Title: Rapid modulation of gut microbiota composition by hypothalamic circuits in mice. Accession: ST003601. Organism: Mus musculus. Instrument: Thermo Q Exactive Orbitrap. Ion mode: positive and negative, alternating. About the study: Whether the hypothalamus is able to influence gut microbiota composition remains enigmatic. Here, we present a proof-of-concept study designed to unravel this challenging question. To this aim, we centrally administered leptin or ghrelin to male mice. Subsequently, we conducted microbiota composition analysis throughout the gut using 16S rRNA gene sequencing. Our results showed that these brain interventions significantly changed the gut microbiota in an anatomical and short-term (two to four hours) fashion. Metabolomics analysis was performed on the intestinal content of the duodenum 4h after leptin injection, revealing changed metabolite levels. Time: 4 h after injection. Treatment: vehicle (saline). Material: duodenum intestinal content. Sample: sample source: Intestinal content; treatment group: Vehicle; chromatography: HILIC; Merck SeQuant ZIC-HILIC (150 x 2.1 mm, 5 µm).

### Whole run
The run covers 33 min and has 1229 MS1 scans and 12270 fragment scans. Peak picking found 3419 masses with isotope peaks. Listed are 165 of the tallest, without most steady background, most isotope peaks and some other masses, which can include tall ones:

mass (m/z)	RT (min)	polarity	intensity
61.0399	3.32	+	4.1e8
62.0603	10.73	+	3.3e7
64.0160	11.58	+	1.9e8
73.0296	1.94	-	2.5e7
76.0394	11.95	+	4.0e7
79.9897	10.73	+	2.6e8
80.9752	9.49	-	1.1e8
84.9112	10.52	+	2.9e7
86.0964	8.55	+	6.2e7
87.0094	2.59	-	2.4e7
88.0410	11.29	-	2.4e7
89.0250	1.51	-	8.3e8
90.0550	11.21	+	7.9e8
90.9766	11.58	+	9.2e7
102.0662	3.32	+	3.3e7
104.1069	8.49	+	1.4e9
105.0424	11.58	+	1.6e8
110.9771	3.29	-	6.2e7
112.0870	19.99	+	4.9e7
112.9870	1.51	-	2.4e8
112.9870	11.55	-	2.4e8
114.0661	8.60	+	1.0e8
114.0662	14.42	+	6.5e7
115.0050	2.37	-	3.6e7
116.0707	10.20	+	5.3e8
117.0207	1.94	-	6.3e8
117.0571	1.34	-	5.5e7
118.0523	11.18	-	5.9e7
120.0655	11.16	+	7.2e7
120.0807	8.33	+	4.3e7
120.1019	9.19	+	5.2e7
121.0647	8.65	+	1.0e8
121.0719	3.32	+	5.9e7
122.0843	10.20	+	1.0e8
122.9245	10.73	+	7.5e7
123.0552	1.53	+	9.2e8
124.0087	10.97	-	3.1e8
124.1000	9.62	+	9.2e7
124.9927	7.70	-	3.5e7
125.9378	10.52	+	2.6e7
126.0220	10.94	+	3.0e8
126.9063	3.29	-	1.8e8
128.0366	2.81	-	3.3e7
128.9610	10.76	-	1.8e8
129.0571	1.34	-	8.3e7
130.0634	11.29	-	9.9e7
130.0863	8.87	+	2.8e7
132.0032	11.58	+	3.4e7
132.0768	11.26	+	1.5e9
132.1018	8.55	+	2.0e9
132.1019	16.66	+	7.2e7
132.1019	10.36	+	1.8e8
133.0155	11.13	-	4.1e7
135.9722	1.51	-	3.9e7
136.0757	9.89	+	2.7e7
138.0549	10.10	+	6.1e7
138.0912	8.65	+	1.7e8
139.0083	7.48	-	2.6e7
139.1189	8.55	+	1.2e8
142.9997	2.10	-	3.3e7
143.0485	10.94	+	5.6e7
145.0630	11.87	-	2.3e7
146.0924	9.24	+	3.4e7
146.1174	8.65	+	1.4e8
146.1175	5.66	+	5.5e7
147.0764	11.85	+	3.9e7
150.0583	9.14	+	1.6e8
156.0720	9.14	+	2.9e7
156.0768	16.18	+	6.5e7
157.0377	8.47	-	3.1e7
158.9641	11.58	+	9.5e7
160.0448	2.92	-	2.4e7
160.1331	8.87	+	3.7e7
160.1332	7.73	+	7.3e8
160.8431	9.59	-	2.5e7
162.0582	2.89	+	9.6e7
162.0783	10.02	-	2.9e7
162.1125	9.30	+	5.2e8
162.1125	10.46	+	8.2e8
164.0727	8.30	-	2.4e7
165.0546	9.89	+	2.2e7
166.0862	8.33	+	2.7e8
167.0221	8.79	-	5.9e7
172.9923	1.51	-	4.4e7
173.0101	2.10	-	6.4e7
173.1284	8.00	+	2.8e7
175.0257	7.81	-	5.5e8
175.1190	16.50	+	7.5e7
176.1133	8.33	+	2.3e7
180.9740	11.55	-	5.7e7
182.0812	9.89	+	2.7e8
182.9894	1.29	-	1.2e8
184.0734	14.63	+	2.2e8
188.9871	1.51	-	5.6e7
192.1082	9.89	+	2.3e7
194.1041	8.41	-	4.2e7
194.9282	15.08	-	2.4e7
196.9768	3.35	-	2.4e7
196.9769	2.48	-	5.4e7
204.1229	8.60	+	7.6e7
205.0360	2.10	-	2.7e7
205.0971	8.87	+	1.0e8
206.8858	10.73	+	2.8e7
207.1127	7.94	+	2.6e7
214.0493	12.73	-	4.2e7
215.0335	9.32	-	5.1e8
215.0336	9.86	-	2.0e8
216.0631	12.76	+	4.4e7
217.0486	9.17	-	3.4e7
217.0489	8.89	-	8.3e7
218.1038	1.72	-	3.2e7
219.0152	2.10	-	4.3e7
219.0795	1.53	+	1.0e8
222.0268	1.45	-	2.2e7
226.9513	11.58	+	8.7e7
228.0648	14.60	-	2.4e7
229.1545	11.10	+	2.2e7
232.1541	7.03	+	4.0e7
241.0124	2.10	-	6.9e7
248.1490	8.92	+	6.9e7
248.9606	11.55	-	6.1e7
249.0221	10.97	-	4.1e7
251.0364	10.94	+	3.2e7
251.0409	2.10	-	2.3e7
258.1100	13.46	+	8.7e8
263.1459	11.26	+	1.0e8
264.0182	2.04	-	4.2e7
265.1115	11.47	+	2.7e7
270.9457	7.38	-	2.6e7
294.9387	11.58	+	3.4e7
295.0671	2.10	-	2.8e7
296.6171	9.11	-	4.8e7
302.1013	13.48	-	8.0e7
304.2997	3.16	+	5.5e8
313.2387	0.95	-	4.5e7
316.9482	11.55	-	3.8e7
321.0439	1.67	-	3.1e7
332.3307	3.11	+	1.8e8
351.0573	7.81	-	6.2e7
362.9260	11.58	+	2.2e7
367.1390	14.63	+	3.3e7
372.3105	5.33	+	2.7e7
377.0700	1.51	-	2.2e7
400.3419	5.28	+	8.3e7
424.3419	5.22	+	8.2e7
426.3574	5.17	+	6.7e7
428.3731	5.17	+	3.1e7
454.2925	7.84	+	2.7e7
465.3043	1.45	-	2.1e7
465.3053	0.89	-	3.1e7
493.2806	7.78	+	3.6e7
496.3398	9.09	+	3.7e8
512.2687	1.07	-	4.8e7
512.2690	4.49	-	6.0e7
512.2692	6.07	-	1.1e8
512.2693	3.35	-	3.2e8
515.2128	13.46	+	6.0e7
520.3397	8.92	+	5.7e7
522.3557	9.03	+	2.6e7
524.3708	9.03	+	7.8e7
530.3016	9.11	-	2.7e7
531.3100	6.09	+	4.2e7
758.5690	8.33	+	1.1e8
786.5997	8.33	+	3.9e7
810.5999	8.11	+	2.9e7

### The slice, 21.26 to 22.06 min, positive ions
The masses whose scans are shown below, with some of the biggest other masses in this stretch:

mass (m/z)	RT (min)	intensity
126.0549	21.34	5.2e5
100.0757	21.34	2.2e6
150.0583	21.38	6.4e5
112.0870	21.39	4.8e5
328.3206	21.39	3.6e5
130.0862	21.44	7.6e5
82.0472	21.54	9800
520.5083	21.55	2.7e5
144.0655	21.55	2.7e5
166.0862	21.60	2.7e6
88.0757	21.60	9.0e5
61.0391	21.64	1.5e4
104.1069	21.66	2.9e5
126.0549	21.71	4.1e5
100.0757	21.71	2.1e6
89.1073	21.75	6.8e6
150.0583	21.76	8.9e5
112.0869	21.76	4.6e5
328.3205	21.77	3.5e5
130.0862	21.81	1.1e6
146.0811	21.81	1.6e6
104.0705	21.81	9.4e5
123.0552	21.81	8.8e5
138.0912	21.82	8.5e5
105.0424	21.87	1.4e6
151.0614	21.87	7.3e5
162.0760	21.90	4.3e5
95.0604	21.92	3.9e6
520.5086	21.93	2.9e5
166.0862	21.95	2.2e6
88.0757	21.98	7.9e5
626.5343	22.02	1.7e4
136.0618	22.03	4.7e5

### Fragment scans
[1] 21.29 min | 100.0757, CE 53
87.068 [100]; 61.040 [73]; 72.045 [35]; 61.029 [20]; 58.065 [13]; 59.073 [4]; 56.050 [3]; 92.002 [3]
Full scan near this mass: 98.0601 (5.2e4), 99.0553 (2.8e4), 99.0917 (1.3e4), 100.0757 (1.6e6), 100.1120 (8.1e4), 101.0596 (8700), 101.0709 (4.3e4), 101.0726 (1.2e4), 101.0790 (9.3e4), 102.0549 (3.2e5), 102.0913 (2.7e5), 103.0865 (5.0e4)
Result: Ion formula C5H10NO+; adduct and structure open. (p = 0.90).
Fragment ions: 58.065 = C3H8N+ (loss of C2H2O) | 72.045 = C3H6NO+ (loss of C2H4)

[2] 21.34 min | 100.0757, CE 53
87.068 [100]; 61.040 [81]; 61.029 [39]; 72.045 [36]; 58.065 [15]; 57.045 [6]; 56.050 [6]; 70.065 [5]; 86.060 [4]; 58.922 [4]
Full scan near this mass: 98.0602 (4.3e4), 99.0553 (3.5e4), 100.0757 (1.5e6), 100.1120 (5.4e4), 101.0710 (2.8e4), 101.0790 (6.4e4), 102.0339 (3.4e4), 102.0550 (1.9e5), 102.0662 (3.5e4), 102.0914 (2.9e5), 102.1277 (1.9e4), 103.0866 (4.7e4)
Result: Ion formula C5H10NO+; adduct and structure open. (p = 0.90).
Fragment ions: 56.050 = C3H6N+ (loss of C2H4O) | 58.065 = C3H8N+ (loss of C2H2O) | 70.065 = C4H8N+ (loss of CH2O) | 72.045 = C3H6NO+ (loss of C2H4)

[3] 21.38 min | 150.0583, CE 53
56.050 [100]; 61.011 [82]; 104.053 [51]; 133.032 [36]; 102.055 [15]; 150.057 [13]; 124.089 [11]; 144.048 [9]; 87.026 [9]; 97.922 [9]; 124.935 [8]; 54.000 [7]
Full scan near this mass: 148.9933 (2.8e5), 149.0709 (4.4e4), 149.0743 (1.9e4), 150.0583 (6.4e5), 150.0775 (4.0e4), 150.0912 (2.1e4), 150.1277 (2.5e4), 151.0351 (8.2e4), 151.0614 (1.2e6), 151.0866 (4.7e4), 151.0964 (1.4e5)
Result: Neutral formula C5H11NO2S ([M+H]+); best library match Methionine, SMILES CSCCC(N)C(=O)O. (Organic acids and derivatives > Carboxylic acids and derivatives).
Fragment ions: 56.050 = C3H6N+ (loss of C2H6O2S) | 61.011 = C2H5S+ (loss of C3H7NO2) | 87.026 = C4H7S+ (loss of CH5NO2) | 102.055 = C4H8NO2+ (loss of CH4S) | 104.053 = C4H10NS+ (loss of CH2O2) | 133.032 = C5H9O2S+ (loss of NH3) | 150.057 = C5H12NO2S+ (precursor)

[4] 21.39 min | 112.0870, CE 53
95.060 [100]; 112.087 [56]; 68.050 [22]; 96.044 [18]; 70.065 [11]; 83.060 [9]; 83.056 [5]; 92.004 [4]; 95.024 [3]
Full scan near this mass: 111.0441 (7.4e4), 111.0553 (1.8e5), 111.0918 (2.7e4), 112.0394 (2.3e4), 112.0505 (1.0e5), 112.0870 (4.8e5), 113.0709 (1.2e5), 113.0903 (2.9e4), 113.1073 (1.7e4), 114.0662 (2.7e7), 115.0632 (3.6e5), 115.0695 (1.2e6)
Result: Ion formula C5H10N3+; adduct and structure open. (p = 1.00). Likely class: Organonitrogen compounds. May be an in-source fragment.
Fragment ions: 68.050 = C4H6N+ (loss of CH4N2) | 70.065 = C4H8N+ (loss of CH2N2) | 83.060 = C4H7N2+ (loss of CH3N) | 95.060 = C5H7N2+ (loss of NH3) | 112.087 = C5H10N3+ (precursor)

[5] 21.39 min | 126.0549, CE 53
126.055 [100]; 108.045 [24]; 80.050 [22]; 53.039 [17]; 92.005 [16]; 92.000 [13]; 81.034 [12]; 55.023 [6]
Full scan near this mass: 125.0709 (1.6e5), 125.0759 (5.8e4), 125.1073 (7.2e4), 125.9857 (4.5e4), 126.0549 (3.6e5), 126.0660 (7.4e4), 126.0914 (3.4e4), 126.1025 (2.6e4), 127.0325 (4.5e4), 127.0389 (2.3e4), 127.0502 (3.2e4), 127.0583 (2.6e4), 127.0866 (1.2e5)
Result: Ion C6H8NO2+, likely [M+H]+ of C6H7NO2; structure open. (p = 0.95).
Fragment ions: 53.039 = C4H5+ (loss of C2H3NO2) | 80.050 = C5H6N+ (loss of CH2O2) | 81.034 = C5H5O+ (loss of CH3NO) | 108.045 = C6H6NO+ (loss of H2O) | 126.055 = C6H8NO2+ (precursor)
Candidates for C6H7NO2 [M+H]+, with the chance of each: 4-Aminocatechol, Nc1ccc(O)c(O)c1, p=6% | 3-aminobenzene-1,2-diol, Nc1cccc(O)c1O, p=4% | other, p=90%

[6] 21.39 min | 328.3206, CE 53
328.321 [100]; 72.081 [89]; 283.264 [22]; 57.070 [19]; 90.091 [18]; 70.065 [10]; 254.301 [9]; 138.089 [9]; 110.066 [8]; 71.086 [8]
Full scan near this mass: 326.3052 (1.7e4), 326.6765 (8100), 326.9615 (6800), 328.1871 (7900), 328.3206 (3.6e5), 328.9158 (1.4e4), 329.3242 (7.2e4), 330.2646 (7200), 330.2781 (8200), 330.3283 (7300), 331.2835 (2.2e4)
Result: Ion C20H42NO2+, likely [M+H]+ of C20H41NO2; structure open. (p = 0.96). Likely class: Fatty Acyls.
Fragment ions: 57.070 = C4H9+ | 70.065 = C4H8N+ | 71.086 = C5H11+ | 72.081 = C4H10N+ | 90.091 = C4H12NO+ | 283.264 = C18H35O2+ (loss of C2H7N) | 328.321 = C20H42NO2+ (precursor)
Candidates for C20H41NO2 [M+H]+, with the chance of each: 2-(dimethylamino)ethyl hexadecanoate, CCCCCCCCCCCCCCCC(=O)OCCN(C)C, p=16% | 1-(dimethylamino)ethyl hexadecanoate, CCCCCCCCCCCCCCCC(=O)OC(C)N(C)C, p=9% | other, p=75%

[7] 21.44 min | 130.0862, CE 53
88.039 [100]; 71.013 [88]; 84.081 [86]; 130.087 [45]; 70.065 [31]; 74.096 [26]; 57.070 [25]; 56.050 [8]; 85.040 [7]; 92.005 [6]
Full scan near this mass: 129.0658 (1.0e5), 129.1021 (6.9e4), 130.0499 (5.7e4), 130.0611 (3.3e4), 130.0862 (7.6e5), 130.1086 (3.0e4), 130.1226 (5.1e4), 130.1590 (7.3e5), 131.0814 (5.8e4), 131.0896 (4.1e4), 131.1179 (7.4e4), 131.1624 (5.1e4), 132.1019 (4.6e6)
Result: Ion C6H12NO2+, likely [M+H]+ of C6H11NO2; structure open. (p = 0.99). Likely class: Carboxylic acids and derivatives.
Fragment ions: 56.050 = C3H6N+ (loss of C3H6O2) | 57.070 = C4H9+ (loss of C2H3NO2) | 70.065 = C4H8N+ (loss of C2H4O2) | 71.013 = C3H3O2+ (loss of C3H9N) | 74.096 = C4H12N+ (loss of C2O2) | 84.081 = C5H10N+ (loss of CH2O2) | 88.039 = C3H6NO2+ (loss of C3H6) | 130.087 = C6H12NO2+ (precursor)
Candidates for C6H11NO2 [M+H]+, with the chance of each: Pipecolic acid, O=C(O)C1CCCCN1, p=34% | 2-iminohexanoic acid, CCCCC(=N)C(=O)O, p=4% | other, p=62%

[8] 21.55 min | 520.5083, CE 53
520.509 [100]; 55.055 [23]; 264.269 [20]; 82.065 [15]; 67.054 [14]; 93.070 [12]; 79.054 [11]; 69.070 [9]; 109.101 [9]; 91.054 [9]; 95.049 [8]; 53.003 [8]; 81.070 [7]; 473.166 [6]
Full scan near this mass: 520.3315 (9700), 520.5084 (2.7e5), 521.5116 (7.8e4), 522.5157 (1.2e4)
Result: Lipid: Cer 18:1;O2/16:0 (C34H67NO3, [M+H-H2O]+).
Fragment ions: 53.003 = C3HO+ | 55.055 = C4H7+ | 67.054 = C5H7+ | 69.070 = C5H9+ | 79.054 = C6H7+ | 81.070 = C6H9+ | 82.065 = C5H8N+ | 91.054 = C7H7+ | 93.070 = C7H9+ | 95.049 = C6H7O+ | 109.101 = C8H13+ | 264.269 = C18H34N+ | 520.509 = C34H66NO2+ (precursor)

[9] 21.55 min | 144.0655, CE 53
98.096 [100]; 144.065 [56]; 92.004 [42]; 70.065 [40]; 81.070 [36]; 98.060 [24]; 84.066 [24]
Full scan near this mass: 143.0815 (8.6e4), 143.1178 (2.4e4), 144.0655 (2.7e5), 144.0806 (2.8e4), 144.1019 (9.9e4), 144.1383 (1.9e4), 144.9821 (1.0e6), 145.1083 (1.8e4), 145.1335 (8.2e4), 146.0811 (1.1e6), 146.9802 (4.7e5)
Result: Ion formula probably C6H10NO3+.

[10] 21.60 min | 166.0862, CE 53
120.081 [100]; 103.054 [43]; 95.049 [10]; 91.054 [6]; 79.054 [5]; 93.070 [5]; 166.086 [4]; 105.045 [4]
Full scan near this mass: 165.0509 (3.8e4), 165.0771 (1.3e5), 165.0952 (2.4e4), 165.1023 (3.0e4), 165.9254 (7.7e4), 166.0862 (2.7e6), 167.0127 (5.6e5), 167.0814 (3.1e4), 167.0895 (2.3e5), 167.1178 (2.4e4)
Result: Neutral formula C9H11NO2 ([M+H]+); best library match Phenylalanine, SMILES NC(Cc1ccccc1)C(=O)O. Belongs to Carboxylic acids and derivatives.
Fragment ions: 79.054 = C6H7+ (loss of C3H5NO2) | 91.054 = C7H7+ benzyl/tropylium | 93.070 = C7H9+ (loss of C2H3NO2) | 95.049 = C6H7O+ (loss of C3H5NO) | 103.054 = C8H7+ (loss of CH5NO2) | 120.081 = C8H10N+ phenylalanine immonium | 166.086 = C9H12NO2+ (precursor)

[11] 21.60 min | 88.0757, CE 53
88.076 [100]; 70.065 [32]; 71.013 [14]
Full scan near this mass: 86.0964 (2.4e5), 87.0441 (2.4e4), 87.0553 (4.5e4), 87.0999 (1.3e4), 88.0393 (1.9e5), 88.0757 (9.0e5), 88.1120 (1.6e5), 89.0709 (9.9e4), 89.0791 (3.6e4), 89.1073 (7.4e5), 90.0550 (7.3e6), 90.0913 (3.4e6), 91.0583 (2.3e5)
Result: Ion C4H10NO+, likely [M+H]+ of C4H9NO; structure open. (p = 0.97).
Fragment ions: 70.065 = C4H8N+ (loss of H2O) | 88.076 = C4H10NO+ (precursor)
Candidates for C4H9NO [M+H]+, with the chance of each: 2-(1-Aziridinyl)ethanol, OCCN1CC1, p=10% | Morpholine, C1COCCN1, p=5% | pyrrolidin-3-ol, OC1CCNC1, p=4% | other, p=81%

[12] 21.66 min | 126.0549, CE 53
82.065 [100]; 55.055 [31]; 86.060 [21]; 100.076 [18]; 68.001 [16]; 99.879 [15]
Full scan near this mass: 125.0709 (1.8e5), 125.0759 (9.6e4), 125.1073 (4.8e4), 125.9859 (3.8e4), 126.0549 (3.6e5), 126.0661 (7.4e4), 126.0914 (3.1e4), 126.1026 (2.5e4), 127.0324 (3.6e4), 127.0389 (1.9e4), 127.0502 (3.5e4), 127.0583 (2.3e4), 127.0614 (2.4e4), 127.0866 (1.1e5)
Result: Ion formula C6H8NO2+; adduct and structure open. (p = 0.99).
Fragment ions: 55.055 = C4H7+ (loss of C2HNO2) | 82.065 = C5H8N+ (loss of CO2)

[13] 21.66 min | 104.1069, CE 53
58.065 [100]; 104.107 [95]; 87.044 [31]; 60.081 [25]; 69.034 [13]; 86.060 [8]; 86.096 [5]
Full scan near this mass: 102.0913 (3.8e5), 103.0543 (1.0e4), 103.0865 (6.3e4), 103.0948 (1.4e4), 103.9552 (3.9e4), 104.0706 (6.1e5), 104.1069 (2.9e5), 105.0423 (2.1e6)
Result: Choline, C[N+](C)(C)CCO; C5H14NO, [M]+. No standard was run. (p = 0.94). Likely class: Organonitrogen compounds.
Fragment ions: 58.065 = C3H8N+ dimethyliminium | 60.081 = C3H10N+ protonated trimethylamine | 86.096 = C5H12N+ (loss of H2O) | 104.107 = C5H14NO+ (precursor)
Candidates for C5H14NO [M]+, with the chance of each: Choline, C[N+](C)(C)CCO, p=94% | other, p=6%

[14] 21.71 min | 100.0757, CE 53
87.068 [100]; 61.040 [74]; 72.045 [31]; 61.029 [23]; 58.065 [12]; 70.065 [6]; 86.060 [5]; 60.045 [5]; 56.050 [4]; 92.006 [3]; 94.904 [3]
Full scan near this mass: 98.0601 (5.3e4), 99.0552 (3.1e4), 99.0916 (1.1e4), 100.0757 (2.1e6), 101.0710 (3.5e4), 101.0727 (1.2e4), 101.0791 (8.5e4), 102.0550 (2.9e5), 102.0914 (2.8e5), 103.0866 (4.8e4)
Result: Ion formula C5H10NO+; adduct and structure open. (p = 0.90).
Fragment ions: 56.050 = C3H6N+ (loss of C2H4O) | 58.065 = C3H8N+ (loss of C2H2O) | 60.045 = C2H6NO+ (loss of C3H4) | 70.065 = C4H8N+ (loss of CH2O) | 72.045 = C3H6NO+ (loss of C2H4) | 86.060 = C4H8NO+ (loss of CH2)

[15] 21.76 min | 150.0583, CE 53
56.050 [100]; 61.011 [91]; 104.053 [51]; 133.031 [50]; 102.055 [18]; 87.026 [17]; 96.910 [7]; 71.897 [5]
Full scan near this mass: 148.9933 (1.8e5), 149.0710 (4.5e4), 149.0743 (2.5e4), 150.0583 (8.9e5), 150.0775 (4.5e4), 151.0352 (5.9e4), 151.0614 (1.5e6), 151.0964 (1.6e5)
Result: Putatively Methionine (C5H11NO2S, [M+H]+): CSCCC(N)C(=O)O. Belongs to Organic acids and derivatives / Carboxylic acids and derivatives.
Fragment ions: 56.050 = C3H6N+ (loss of C2H6O2S) | 61.011 = C2H5S+ (loss of C3H7NO2) | 87.026 = C4H7S+ (loss of CH5NO2) | 102.055 = C4H8NO2+ (loss of CH4S) | 104.053 = C4H10NS+ (loss of CH2O2) | 133.031 = C5H9O2S+ (loss of NH3)

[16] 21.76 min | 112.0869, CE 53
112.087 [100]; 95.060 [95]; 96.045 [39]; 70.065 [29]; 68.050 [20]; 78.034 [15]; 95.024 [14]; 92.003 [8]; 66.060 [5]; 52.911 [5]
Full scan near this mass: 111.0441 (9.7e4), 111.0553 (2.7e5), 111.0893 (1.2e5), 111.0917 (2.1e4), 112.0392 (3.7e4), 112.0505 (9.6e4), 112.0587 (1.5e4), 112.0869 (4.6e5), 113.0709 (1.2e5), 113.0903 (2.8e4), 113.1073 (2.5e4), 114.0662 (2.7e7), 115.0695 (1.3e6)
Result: Ion formula C5H10N3+; adduct and structure open. May be an in-source fragment. (p = 1.00).
Fragment ions: 68.050 = C4H6N+ (loss of CH4N2) | 70.065 = C4H8N+ (loss of CH2N2) | 95.060 = C5H7N2+ (loss of NH3) | 112.087 = C5H10N3+ (precursor)

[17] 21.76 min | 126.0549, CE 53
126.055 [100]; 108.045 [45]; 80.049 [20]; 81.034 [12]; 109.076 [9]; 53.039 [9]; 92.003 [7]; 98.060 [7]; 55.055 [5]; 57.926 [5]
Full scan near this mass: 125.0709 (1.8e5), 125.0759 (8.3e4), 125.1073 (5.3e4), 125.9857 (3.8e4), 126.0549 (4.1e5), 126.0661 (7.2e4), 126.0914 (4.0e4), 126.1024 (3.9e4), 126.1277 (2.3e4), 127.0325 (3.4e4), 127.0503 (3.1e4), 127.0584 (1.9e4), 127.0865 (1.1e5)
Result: Ion formula C6H8NO2+; adduct and structure open. (p = 1.00).
Fragment ions: 53.039 = C4H5+ (loss of C2H3NO2) | 55.055 = C4H7+ (loss of C2HNO2) | 80.049 = C5H6N+ (loss of CH2O2) | 81.034 = C5H5O+ (loss of CH3NO) | 98.060 = C5H8NO+ (loss of CO) | 108.045 = C6H6NO+ (loss of H2O) | 126.055 = C6H8NO2+ (precursor)

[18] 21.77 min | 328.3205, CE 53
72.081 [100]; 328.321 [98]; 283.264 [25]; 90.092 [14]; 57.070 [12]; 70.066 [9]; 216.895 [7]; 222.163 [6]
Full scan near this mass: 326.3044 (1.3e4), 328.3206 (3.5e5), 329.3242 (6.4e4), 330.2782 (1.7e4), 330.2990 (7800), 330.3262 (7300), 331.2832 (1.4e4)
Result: Ion C20H42NO2+, likely [M+H]+ of C20H41NO2; structure open. (p = 0.98). Likely class: Fatty Acyls.
Fragment ions: 57.070 = C4H9+ | 70.066 = C4H8N+ | 72.081 = C4H10N+ | 90.092 = C4H12NO+ | 283.264 = C18H35O2+ (loss of C2H7N) | 328.321 = C20H42NO2+ (precursor)
Candidates for C20H41NO2 [M+H]+, with the chance of each: 2-(dimethylamino)ethyl hexadecanoate, CCCCCCCCCCCCCCCC(=O)OCCN(C)C, p=16% | 1-(dimethylamino)ethyl hexadecanoate, CCCCCCCCCCCCCCCC(=O)OC(C)N(C)C, p=9% | other, p=75%

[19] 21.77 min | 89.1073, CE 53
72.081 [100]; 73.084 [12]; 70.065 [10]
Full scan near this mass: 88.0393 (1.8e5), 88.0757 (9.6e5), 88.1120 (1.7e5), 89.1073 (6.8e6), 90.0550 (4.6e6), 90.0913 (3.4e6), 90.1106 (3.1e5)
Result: Ion formula C4H13N2+; adduct and structure open. (p = 1.00). Likely class: Organonitrogen compounds.
Fragment ions: 72.081 = C4H10N+ (loss of NH3)
Candidates for C4H12N2 [M+H]+, with the chance of each: 1,1-Dimethylethylenediamine, CN(C)CCN, p=49% | Putrescine, NCCCCN, p=7% | other, p=44%

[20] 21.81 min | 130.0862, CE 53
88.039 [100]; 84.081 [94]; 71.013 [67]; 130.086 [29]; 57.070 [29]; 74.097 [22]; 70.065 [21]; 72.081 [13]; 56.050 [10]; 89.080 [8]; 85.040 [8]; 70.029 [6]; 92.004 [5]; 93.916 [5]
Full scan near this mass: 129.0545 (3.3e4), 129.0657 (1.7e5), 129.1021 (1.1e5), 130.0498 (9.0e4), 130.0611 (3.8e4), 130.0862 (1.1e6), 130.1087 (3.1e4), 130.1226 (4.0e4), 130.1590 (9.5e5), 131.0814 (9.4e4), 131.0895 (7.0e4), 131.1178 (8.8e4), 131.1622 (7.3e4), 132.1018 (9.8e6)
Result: Ion C6H12NO2+, likely [M+H]+ of C6H11NO2; structure open. (p = 0.98). Likely class: Carboxylic acids and derivatives.
Fragment ions: 56.050 = C3H6N+ (loss of C3H6O2) | 57.070 = C4H9+ (loss of C2H3NO2) | 70.029 = C3H4NO+ (loss of C3H8O) | 70.065 = C4H8N+ (loss of C2H4O2) | 71.013 = C3H3O2+ (loss of C3H9N) | 72.081 = C4H10N+ (loss of C2H2O2) | 74.097 = C4H12N+ (loss of C2O2) | 84.081 = C5H10N+ (loss of CH2O2) | 88.039 = C3H6NO2+ (loss of C3H6) | 130.086 = C6H12NO2+ (precursor)
Candidates for C6H11NO2 [M+H]+, with the chance of each: Pipecolic acid, O=C(O)C1CCCCN1, p=33% | 2-iminohexanoic acid, CCCCC(=N)C(=O)O, p=4% | other, p=63%

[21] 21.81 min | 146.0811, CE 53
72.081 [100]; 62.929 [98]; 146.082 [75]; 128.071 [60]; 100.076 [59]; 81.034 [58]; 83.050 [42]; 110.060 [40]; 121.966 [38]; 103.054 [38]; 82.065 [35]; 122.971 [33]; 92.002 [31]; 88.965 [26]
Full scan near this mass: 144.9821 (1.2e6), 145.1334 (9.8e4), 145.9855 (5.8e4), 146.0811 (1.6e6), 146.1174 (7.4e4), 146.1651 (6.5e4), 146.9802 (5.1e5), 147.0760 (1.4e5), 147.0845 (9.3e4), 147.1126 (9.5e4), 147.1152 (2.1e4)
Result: Ion formula C6H12NO3+; adduct and structure open. (p = 1.00).
Fragment ions: 72.081 = C4H10N+ (loss of C2H2O3) | 81.034 = C5H5O+ | 82.065 = C5H8N+ (loss of CH2O2 + H2O) | 83.050 = C5H7O+ (loss of CH5NO2) | 100.076 = C5H10NO+ (loss of CH2O2) | 110.060 = C6H8NO+ (loss of 2 H2O) | 128.071 = C6H10NO2+ (loss of H2O) | 146.082 = C6H12NO3+ (precursor)

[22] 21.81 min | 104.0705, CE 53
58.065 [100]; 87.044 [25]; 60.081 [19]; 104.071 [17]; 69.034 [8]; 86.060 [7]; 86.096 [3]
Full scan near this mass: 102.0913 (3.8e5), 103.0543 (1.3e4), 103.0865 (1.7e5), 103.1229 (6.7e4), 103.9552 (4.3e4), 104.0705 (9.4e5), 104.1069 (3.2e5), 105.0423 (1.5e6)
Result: Ion C4H10NO2+, likely [M+H]+ of C4H9NO2; structure open. (p = 0.87).
Fragment ions: 58.065 = C3H8N+ (loss of CH2O2) | 60.081 = C3H10N+ (loss of CO2) | 69.034 = C4H5O+ (loss of H2O + NH3) | 86.060 = C4H8NO+ (loss of H2O) | 87.044 = C4H7O2+ (loss of NH3) | 104.071 = C4H10NO2+ (precursor)

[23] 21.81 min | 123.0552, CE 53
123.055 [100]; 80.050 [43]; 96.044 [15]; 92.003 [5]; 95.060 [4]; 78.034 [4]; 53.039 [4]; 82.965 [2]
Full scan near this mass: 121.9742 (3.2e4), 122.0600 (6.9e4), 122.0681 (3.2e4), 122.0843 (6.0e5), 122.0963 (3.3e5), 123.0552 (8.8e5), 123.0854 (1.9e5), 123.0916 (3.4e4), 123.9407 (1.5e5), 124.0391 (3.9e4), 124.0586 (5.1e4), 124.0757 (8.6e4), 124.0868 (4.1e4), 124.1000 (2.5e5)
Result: Ion formula C6H7N2O+; adduct and structure open. (p = 1.00). Likely class: Pyridines and derivatives.
Fragment ions: 53.039 = C4H5+ (loss of C2H2N2O) | 78.034 = C5H4N+ (loss of CH3NO) | 80.050 = C5H6N+ (loss of HNCO) | 95.060 = C5H7N2+ (loss of CO) | 96.044 = C5H6NO+ (loss of HCN) | 123.055 = C6H7N2O+ (precursor)

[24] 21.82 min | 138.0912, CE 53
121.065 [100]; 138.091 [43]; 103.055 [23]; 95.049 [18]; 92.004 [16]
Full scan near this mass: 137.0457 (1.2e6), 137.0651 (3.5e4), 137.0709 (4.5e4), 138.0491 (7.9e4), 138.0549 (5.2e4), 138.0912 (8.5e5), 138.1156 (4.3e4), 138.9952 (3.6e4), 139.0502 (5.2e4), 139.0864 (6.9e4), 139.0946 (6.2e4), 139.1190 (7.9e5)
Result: Ion formula C8H12NO+; adduct and structure open. (p = 1.00).
Fragment ions: 95.049 = C6H7O+ (loss of C2H5N) | 103.055 = C8H7+ (loss of H2O + NH3) | 121.065 = C8H9O+ (loss of NH3) | 138.091 = C8H12NO+ (precursor)

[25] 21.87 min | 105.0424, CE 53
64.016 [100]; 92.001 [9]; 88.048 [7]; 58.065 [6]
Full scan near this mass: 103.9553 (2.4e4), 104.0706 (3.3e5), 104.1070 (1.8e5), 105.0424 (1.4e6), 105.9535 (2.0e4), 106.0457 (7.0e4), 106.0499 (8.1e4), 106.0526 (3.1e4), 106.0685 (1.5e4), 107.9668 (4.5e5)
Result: Ion formula C4H6N2Na+; adduct and structure open. This ion alone may not settle the call. (p = 0.94).
Fragment ions: 64.016 = C2H3NNa+ (loss of C2H3N)

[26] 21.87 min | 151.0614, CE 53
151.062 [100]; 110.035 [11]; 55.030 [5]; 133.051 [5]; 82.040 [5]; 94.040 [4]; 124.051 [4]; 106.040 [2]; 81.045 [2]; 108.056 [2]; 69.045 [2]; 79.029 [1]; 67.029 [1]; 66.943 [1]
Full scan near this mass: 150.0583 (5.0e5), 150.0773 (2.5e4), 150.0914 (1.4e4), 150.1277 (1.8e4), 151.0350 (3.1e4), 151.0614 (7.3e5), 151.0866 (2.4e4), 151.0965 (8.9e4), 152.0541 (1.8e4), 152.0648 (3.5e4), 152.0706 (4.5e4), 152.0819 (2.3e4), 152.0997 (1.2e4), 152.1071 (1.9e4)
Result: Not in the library, but it fragments like Hypoxanthine (O=c1[nH]cnc2[nH]cnc12) offset by +14.0157 = +CH2. Ion C6H7N4O+, neutral C6H6N4O. Most simply one more CH2 (methylated form or homolog), position undetermined. Treat the relationship as a lead only.
Fragment ions: 55.030 = C2H3N2+ (loss of C4H4N2O) | 67.029 = C3H3N2+ (loss of C3H4N2O) | 69.045 = C3H5N2+ (loss of C3H2N2O) | 79.029 = C4H3N2+ (loss of C2H4N2O) | 81.045 = C4H5N2+ (loss of C2H2N2O) | 82.040 = C3H4N3+ (loss of C3H3NO) | 94.040 = C4H4N3+ (loss of C2H3NO) | 106.040 = C5H4N3+ (loss of CH3NO) | 108.056 = C5H6N3+ (loss of HNCO) | 110.035 = C4H4N3O+ (loss of C2H3N) | 124.051 = C5H6N3O+ (loss of HCN) | 133.051 = C6H5N4+ (loss of H2O) | 151.062 = C6H7N4O+ (precursor)

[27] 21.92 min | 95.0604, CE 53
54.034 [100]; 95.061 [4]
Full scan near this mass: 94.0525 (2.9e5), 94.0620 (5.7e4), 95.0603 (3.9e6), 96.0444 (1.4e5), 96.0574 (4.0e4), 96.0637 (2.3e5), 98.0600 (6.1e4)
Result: Ion formula C5H7N2+; adduct and structure open. (p = 1.00).
Fragment ions: 54.034 = C3H4N+ (loss of C2H3N) | 95.061 = C5H7N2+ (precursor)

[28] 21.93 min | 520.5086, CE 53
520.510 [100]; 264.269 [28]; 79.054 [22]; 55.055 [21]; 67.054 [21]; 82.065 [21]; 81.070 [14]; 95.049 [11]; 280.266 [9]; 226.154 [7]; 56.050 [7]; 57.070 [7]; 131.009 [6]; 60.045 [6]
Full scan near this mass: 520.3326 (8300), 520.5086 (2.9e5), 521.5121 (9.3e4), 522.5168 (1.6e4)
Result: [M+H-H2O]+ of Cer 18:1;O2/16:0, C34H67NO3 (rule-based lipid annotation).
Fragment ions: 55.055 = C4H7+ | 56.050 = C3H6N+ | 57.070 = C4H9+ | 60.045 = C2H6NO+ | 67.054 = C5H7+ | 79.054 = C6H7+ | 81.070 = C6H9+ | 82.065 = C5H8N+ | 95.049 = C6H7O+ | 264.269 = C18H34N+ | 520.510 = C34H66NO2+ (precursor)

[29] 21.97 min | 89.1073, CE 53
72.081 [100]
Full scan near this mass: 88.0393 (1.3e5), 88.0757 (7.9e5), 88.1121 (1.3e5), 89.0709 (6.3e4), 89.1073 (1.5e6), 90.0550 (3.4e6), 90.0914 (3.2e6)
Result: Putrescine, NCCCCN; C4H12N2, [M+H]+. No standard was run. (p = 0.95). Likely class: Organonitrogen compounds.
Fragment ions: 72.081 = C4H10N+ (loss of NH3)
Candidates for C4H12N2 [M+H]+, with the chance of each: Putrescine, NCCCCN, p=95% | other, p=5%

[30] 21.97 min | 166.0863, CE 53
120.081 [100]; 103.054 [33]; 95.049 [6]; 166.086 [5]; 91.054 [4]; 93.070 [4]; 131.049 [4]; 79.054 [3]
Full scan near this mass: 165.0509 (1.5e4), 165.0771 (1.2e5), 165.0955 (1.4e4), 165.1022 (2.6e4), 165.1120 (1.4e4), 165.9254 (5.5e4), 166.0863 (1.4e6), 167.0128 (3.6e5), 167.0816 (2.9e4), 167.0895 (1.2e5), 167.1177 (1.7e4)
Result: Putatively Phenylalanine (C9H11NO2, [M+H]+): NC(Cc1ccccc1)C(=O)O. Belongs to Carboxylic acids and derivatives.
Fragment ions: 79.054 = C6H7+ (loss of C3H5NO2) | 91.054 = C7H7+ benzyl/tropylium | 93.070 = C7H9+ (loss of C2H3NO2) | 95.049 = C6H7O+ (loss of C3H5NO) | 103.054 = C8H7+ (loss of CH5NO2) | 120.081 = C8H10N+ phenylalanine immonium | 166.086 = C9H12NO2+ (precursor)

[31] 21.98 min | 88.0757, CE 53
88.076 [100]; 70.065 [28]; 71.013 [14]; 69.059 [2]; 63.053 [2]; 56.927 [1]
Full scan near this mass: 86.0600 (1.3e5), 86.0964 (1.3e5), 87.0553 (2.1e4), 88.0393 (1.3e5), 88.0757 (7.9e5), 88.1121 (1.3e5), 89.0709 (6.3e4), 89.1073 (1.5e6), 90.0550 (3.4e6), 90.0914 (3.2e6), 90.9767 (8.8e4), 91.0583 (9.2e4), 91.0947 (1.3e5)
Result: Ion C4H10NO+, likely [M+H]+ of C4H9NO; structure open. (p = 0.92).
Fragment ions: 70.065 = C4H8N+ (loss of H2O) | 88.076 = C4H10NO+ (precursor)
Candidates for C4H9NO [M+H]+, with the chance of each: 2-(1-Aziridinyl)ethanol, OCCN1CC1, p=15% | pyrrolidin-3-ol, OC1CCNC1, p=6% | Morpholine, C1COCCN1, p=6% | 3-aminobutan-2-one, CC(=O)C(C)N, p=4% | other, p=69%

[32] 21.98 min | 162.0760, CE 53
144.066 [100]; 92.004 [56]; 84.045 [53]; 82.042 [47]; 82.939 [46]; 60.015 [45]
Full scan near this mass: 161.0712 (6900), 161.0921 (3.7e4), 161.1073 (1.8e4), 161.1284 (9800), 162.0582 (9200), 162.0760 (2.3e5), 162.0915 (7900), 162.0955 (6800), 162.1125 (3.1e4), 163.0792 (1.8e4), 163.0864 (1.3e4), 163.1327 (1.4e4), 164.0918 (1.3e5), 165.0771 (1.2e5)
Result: Ion formula C6H12NO4+; adduct and structure open. (p = 0.94).
Fragment ions: 84.045 = C4H6NO+ (loss of C2H6O3) | 144.066 = C6H10NO3+ (loss of H2O)
Candidates, with the chance of each: 3-aminoadipic acid, NC(CCC(=O)O)CC(=O)O as [M+H]+, p=22% | methyl glutamate, COC(=O)C(N)CCC(=O)O as [M+H]+, p=13% | 3-amino-3-deoxy-glucopyranose, NC1C(O)C(O)OC(CO)C1O as [M+H-H2O]+, p=9% | other, p=56%

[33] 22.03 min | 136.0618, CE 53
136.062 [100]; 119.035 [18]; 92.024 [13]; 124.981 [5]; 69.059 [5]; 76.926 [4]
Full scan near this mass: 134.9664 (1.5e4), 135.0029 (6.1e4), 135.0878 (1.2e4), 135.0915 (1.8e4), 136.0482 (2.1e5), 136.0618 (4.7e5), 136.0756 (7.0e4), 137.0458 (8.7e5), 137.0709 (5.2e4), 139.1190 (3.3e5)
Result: Ion formula C5H6N5+; adduct and structure open. (p = 1.00). Likely class: Imidazopyrimidines.
Fragment ions: 92.024 = C4H2N3+ (loss of CH4N2) | 119.035 = C5H3N4+ (loss of NH3) | 136.062 = C5H6N5+ (precursor)

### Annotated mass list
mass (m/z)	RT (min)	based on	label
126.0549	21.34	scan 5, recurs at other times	probably C6H7NO2 [M+H]+ (perhaps background, or a peak's tail)
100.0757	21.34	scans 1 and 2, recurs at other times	C5H10NO+ (perhaps background, or a peak's tail)
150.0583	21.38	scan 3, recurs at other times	putatively Methionine, C5H11NO2S [M+H]+ (perhaps background, or a peak's tail)
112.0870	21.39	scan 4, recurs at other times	C5H10N3+ (perhaps background, or a peak's tail)
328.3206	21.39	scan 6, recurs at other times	probably C20H41NO2 [M+H]+ (perhaps background, or a peak's tail)
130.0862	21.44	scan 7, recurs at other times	probably C6H11NO2 [M+H]+ (perhaps background, or a peak's tail)
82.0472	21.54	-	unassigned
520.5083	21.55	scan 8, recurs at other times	Cer 18:1;O2/16:0, C34H67NO3 [M+H-H2O]+ (perhaps background, or a peak's tail)
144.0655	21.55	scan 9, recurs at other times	tentatively C6H10NO3+ (perhaps background, or a peak's tail)
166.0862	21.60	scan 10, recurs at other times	putatively Phenylalanine, C9H11NO2 [M+H]+ (perhaps background, or a peak's tail)
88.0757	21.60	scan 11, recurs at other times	probably C4H9NO [M+H]+ (perhaps background, or a peak's tail)
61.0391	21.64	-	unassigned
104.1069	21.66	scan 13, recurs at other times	Choline, C5H14NO [M]+ (perhaps background, or a peak's tail)
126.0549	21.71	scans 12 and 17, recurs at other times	C6H8NO2+ (perhaps background, or a peak's tail)
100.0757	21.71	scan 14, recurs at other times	C5H10NO+ (perhaps background, or a peak's tail)
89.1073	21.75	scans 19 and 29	Putrescine, C4H12N2 [M+H]+
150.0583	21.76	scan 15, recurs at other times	putatively Methionine, C5H11NO2S [M+H]+ (perhaps background, or a peak's tail)
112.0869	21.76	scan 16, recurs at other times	C5H10N3+ (perhaps background, or a peak's tail)
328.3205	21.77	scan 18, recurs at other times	probably C20H41NO2 [M+H]+ (perhaps background, or a peak's tail)
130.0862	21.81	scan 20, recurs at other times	probably C6H11NO2 [M+H]+ (perhaps background, or a peak's tail)
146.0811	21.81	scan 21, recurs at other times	C6H12NO3+ (perhaps background, or a peak's tail)
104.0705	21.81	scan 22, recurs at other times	probably C4H9NO2 [M+H]+ (perhaps background, or a peak's tail)
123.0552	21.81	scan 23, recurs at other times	C6H7N2O+ (perhaps background, or a peak's tail)
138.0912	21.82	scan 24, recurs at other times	C8H12NO+ (perhaps background, or a peak's tail)
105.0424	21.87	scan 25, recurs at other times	probably C4H6N2Na+ (perhaps background, or a peak's tail)
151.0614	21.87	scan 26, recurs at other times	C6H7N4O+ (perhaps background, or a peak's tail)
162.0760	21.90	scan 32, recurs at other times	C6H12NO4+ (perhaps background, or a peak's tail)
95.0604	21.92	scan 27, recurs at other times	C5H7N2+ (perhaps background, or a peak's tail)
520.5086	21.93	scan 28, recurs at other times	Cer 18:1;O2/16:0, C34H67NO3 [M+H-H2O]+ (perhaps background, or a peak's tail)
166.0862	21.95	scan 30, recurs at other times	putatively Phenylalanine, C9H11NO2 [M+H]+ (perhaps background, or a peak's tail)
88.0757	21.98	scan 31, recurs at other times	probably C4H9NO [M+H]+ (perhaps background, or a peak's tail)
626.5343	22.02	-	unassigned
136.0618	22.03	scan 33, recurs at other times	C5H6N5+ (perhaps background, or a peak's tail)